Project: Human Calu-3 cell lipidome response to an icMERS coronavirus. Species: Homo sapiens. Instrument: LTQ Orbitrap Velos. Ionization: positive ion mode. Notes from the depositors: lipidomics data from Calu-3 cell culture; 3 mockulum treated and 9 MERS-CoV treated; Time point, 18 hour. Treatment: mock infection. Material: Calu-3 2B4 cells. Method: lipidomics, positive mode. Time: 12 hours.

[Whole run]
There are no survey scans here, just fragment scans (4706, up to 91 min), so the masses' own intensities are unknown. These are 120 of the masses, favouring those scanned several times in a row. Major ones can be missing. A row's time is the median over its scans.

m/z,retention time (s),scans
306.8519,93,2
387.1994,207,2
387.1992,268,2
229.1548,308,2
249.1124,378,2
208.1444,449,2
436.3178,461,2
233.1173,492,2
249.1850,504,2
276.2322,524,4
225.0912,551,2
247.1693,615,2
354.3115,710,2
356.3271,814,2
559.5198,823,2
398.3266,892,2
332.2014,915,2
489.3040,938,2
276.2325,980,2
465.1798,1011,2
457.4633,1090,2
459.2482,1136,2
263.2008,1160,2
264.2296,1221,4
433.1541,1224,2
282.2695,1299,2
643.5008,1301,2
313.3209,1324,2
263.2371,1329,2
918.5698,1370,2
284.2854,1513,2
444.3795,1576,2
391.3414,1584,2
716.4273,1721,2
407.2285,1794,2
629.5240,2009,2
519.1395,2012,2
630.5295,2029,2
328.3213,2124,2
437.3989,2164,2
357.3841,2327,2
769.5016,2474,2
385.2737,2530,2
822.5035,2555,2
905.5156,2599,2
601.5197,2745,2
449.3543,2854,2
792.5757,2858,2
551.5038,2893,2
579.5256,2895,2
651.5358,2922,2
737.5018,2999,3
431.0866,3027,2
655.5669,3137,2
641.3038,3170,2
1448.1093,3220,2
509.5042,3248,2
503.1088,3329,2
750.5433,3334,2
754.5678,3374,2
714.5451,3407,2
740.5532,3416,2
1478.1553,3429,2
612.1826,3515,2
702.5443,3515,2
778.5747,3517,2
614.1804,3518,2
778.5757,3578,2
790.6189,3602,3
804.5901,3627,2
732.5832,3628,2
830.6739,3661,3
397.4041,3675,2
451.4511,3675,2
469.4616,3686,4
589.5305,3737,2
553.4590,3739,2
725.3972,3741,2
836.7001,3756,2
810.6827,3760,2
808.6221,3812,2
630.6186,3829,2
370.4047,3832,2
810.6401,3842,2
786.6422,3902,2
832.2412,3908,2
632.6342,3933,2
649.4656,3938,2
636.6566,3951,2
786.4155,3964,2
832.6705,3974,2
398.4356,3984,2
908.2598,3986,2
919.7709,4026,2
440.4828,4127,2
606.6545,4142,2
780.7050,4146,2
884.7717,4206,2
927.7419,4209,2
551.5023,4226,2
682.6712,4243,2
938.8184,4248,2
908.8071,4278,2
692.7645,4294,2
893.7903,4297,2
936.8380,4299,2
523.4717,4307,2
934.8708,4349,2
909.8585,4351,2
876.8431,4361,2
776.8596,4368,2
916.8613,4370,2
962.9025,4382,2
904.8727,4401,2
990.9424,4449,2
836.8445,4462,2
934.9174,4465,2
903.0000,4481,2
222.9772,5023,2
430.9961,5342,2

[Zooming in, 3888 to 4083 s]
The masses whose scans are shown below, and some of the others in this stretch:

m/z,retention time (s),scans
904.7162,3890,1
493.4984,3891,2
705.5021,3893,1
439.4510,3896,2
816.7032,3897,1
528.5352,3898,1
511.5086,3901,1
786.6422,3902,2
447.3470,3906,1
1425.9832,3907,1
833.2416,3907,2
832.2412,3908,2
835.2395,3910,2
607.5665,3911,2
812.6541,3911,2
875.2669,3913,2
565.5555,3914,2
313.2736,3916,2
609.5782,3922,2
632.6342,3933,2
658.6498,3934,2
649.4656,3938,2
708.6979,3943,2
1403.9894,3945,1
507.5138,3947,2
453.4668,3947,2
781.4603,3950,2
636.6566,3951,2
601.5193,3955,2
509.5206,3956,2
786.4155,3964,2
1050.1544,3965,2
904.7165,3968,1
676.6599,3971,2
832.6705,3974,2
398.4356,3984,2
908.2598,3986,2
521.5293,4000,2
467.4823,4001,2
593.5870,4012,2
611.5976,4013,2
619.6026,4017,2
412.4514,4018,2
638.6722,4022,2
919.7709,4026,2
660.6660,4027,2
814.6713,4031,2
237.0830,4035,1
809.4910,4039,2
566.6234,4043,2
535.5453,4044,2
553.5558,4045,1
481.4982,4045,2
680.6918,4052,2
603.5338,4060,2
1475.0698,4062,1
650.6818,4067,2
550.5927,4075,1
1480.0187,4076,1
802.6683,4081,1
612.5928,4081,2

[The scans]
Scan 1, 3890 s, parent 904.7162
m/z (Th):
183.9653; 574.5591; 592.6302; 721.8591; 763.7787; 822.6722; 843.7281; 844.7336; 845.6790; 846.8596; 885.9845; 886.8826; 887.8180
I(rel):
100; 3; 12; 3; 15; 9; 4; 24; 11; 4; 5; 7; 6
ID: Ion formula probably C54H99NO7P+. Confidence 0.53.
Fragment ions:
  183.9653 C2H3NO7P+
  822.6722 C49H93NO6P+ (C5H6O lost)
  845.6790 C52H94O6P+ (C2H5NO lost)

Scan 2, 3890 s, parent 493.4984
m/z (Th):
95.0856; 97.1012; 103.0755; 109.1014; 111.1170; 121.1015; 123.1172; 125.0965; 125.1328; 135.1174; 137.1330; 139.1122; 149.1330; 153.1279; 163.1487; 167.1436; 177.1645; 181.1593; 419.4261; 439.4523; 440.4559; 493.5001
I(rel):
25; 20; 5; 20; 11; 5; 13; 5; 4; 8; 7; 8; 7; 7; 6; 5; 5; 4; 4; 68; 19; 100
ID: Ion formula probably C33H65O2+. A better scan would help confirm this. Confidence 0.72.
Fragment ions:
  95.0856 C7H11+
  97.1012 C7H13+
  103.0755 C5H11O2+
  109.1014 C8H13+
  111.1170 C8H15+
  121.1015 C9H13+
  123.1172 C9H15+
  125.0965 C8H13O+
  125.1328 C9H17+
  135.1174 C10H15+
  137.1330 C10H17+
  139.1122 C9H15O+
  149.1330 C11H17+
  153.1279 C10H17O+
  163.1487 C12H19+
  167.1436 C11H19O+
  177.1645 C13H21+
  181.1593 C12H21O+
  419.4261 C29H55O+ (C4H10O lost)
  439.4523 C29H59O2+ (C4H6 lost)
  493.5001 C33H65O2+ (precursor)

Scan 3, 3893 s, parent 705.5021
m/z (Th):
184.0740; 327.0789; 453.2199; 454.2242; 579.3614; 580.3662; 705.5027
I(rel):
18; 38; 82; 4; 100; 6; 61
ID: Ion formula probably C45H70O4P+. Confidence 0.67.
Fragment ions:
  327.0789 C18H16O4P+
  453.2199 C27H34O4P+
  579.3614 C36H52O4P+ (C9H18 lost)
  705.5027 C45H70O4P+ (precursor)
Candidates for C45H69O4P [M+H]+, with the chance of each:
  tris(2-nonylphenyl) phosphate, CCCCCCCCCc1ccccc1OP(=O)(Oc1ccccc1CCCCCCCCC)Oc1ccccc1CCCCCCCCC 0.09
  tris[2-(7-methyloctyl)phenyl] phosphate, CC(C)CCCCCCc1ccccc1OP(=O)(Oc1ccccc1CCCCCCC(C)C)Oc1ccccc1CCCCCCC(C)C 0.07
  tris(4-nonylphenyl) phosphate, CCCCCCCCCc1ccc(OP(=O)(Oc2ccc(CCCCCCCCC)cc2)Oc2ccc(CCCCCCCCC)cc2)cc1 0.07
  CCCCCCC(C)(C)c1ccc(OP(=O)(Oc2ccc(C(C)(C)CCCCCC)cc2)Oc2ccc(C(C)(C)CCCCCC)cc2)cc1 (in silico) 0.04
  something else 0.73

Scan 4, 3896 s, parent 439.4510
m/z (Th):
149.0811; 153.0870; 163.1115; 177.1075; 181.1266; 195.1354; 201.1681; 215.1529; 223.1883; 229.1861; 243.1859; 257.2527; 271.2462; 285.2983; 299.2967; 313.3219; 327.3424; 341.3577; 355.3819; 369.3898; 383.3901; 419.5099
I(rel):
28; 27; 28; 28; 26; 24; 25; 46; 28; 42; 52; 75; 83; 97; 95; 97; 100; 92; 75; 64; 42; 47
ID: Ion formula probably C29H59O2+. A better scan would help confirm this. Some main peaks are unassigned, so the spectrum may be mixed.

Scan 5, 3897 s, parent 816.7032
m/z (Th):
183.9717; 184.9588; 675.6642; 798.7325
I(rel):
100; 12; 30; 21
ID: Ion formula probably C47H96N2O6P+. What was isolated is the M+1 isotope of that ion.

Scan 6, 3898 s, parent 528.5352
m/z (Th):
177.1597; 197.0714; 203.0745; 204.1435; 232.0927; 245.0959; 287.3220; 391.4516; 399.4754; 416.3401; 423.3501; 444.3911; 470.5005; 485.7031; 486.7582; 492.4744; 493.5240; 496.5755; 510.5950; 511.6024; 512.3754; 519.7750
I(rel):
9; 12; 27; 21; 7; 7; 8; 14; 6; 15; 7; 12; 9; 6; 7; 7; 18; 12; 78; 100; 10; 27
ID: Ion formula probably C33H70NO3+. A better scan would help confirm this. Some main peaks are unassigned, so the spectrum may be mixed.

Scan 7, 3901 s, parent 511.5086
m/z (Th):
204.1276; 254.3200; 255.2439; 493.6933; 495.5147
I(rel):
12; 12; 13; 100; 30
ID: The ion is C33H67O3+. A better scan would help confirm this.

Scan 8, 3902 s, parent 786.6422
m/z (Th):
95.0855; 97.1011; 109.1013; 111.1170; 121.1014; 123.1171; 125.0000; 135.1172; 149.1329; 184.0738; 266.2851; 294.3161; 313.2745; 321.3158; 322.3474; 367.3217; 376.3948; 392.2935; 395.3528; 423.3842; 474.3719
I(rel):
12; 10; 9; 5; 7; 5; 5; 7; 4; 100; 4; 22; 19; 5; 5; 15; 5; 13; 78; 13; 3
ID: Low-mass fragments fit 135.1172 C10H15+, 121.1014 C9H13+, 109.1013 C8H13+, 97.1011 C7H13+, 95.0855 C7H11+.

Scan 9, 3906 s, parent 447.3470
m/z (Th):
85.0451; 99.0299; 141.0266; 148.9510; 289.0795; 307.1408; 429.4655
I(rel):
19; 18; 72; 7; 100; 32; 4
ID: Ion formula probably C28H47O4+. A better scan would help confirm this. Some main peaks are unassigned, so the spectrum may be mixed.

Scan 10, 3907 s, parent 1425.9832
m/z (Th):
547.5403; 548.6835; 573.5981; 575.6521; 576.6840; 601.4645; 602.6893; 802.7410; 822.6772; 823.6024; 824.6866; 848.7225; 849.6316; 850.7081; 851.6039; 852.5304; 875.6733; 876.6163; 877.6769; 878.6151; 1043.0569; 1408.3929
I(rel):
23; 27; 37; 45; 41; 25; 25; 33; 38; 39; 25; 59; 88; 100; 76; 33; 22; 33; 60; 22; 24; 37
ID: Ion formula probably C79H143O17P2+. This ion alone may not settle the call. Some main peaks are unassigned, so the spectrum may be mixed.

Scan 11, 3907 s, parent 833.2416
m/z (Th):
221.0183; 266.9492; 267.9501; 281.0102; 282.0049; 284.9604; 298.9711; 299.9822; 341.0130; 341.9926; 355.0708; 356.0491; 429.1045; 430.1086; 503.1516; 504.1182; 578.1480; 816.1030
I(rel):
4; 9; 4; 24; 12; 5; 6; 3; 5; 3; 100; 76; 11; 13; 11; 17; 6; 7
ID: Likely siloxane background ion. A better scan would help confirm this. Confidence 0.93.

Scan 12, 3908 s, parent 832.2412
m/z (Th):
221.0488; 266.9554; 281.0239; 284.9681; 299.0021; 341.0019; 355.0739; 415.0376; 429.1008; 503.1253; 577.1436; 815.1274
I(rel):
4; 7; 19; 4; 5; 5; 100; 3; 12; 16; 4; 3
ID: Likely siloxane background ion. A better scan would help confirm this. Confidence 0.93.

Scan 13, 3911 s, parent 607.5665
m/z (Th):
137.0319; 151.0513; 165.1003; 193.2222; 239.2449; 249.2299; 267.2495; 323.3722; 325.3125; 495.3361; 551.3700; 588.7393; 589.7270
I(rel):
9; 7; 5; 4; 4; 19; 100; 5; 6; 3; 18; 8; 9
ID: The ion is C39H75O4+. A better scan would help confirm this.

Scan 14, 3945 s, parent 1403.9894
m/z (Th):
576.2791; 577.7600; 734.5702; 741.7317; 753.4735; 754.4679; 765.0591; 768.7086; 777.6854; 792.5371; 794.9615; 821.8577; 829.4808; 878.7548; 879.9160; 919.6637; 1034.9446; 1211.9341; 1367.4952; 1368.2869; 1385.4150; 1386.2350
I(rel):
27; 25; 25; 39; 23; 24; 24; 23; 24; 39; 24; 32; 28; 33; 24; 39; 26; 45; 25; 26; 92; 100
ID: Ion formula probably C77H145O17P2+. This ion alone may not settle the call. Some main peaks are unassigned, so the spectrum may be mixed.

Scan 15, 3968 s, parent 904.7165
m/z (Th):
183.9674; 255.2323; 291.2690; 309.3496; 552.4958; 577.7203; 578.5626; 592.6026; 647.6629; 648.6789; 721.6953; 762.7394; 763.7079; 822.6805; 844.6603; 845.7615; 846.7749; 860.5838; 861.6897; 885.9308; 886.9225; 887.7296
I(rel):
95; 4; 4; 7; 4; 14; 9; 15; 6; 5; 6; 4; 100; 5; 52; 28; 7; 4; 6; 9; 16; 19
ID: Ion formula probably C54H99NO7P+.

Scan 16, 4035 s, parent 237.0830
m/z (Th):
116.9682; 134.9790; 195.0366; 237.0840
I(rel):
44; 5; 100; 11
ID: Likely inorganic or metal-containing ion. Confidence 0.93.

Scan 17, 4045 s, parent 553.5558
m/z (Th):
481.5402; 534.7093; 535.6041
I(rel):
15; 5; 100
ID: Likely inorganic or metal-containing ion. A better scan would help confirm this. Confidence 0.78.

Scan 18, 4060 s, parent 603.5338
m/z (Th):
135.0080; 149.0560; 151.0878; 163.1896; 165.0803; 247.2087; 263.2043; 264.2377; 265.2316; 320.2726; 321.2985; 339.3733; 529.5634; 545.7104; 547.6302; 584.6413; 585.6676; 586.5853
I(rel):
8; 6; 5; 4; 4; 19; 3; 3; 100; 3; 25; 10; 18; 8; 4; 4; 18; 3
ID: The ion is C39H71O4+. A better scan would help confirm this.

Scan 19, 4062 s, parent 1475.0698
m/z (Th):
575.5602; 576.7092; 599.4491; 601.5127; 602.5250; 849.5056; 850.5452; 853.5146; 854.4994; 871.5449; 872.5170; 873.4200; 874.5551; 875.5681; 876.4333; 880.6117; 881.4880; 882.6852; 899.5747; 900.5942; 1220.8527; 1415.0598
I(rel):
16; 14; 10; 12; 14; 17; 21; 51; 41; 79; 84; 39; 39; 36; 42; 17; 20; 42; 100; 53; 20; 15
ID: Ion formula probably C81H154NO17P2+. Some main peaks are unassigned, so the spectrum may be mixed.

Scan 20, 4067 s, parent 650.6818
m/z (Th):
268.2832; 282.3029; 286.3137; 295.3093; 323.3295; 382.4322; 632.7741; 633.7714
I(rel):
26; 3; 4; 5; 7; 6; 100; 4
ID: The ion is C43H88NO2+. A better scan would help confirm this. Some main peaks are unassigned, so the spectrum may be mixed.

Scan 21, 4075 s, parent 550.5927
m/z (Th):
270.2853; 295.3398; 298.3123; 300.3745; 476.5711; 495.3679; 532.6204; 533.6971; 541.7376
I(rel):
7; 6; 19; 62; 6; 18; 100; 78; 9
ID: Likely inorganic or metal-containing ion. A better scan would help confirm this. Confidence 0.57.

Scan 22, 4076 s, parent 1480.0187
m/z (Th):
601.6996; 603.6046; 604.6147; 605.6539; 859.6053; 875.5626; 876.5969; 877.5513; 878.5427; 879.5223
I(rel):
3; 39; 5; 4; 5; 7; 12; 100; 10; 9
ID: Ion formula probably C81H150NaO17P2+. A better scan would help confirm this. Some main peaks are unassigned, so the spectrum may be mixed.

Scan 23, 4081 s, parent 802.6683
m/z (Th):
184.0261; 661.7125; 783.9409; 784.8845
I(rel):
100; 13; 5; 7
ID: Ion formula probably C46H93NO7P+. A better scan would help confirm this. Some main peaks are unassigned, so the spectrum may be mixed.

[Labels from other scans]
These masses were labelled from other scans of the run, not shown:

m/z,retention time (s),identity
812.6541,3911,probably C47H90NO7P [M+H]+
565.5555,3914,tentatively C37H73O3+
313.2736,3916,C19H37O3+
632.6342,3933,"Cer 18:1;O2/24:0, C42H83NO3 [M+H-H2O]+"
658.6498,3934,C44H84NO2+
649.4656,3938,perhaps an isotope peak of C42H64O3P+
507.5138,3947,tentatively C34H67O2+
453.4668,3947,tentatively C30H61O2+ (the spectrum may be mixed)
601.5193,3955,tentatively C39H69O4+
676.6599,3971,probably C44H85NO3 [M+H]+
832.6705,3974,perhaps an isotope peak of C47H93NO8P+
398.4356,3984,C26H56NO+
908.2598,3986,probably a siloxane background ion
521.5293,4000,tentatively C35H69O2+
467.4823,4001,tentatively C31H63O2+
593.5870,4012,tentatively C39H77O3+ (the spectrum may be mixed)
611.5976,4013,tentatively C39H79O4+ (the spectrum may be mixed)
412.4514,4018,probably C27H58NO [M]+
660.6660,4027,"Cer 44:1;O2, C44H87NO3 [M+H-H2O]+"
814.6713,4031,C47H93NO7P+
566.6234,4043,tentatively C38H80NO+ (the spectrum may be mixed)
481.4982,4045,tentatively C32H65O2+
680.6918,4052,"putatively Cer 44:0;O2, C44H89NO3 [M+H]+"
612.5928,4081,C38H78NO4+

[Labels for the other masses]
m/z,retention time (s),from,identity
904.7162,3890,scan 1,tentatively C54H99NO7P+
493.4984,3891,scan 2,tentatively C33H65O2+
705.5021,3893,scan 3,tentatively C45H70O4P+
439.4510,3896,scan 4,tentatively C29H59O2+ (the spectrum may be mixed)
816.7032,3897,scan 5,perhaps an isotope peak of C47H96N2O6P+
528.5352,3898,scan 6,tentatively C33H70NO3+ (the spectrum may be mixed)
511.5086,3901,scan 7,probably C33H67O3+
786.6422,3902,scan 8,unknown
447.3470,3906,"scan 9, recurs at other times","tentatively C28H47O4+ (the spectrum may be mixed) (perhaps background, or a peak's tail)"
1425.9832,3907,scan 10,tentatively C79H143O17P2+ (the spectrum may be mixed)
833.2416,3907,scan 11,probably a siloxane background ion
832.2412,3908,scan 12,probably a siloxane background ion
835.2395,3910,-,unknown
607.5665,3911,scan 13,probably C39H75O4+
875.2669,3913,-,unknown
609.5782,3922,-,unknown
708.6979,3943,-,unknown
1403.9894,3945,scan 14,tentatively C77H145O17P2+ (the spectrum may be mixed)
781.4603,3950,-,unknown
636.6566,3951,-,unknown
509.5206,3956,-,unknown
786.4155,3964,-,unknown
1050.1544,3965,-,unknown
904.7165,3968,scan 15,tentatively C54H99NO7P+
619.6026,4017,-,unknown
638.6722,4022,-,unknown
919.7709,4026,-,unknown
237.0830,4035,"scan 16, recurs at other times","probably an inorganic or metal-containing ion (perhaps background, or a peak's tail)"
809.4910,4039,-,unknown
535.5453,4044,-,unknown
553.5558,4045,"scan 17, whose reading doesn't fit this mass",unknown
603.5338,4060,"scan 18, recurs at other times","probably C39H71O4+ (perhaps background, or a peak's tail)"
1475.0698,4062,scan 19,tentatively C81H154NO17P2+ (the spectrum may be mixed)
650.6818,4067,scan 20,probably C43H88NO2+ (the spectrum may be mixed)
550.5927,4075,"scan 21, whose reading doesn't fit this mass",unknown
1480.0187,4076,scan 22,tentatively C81H150NaO17P2+ (the spectrum may be mixed)
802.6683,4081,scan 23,tentatively C46H93NO7P+ (the spectrum may be mixed)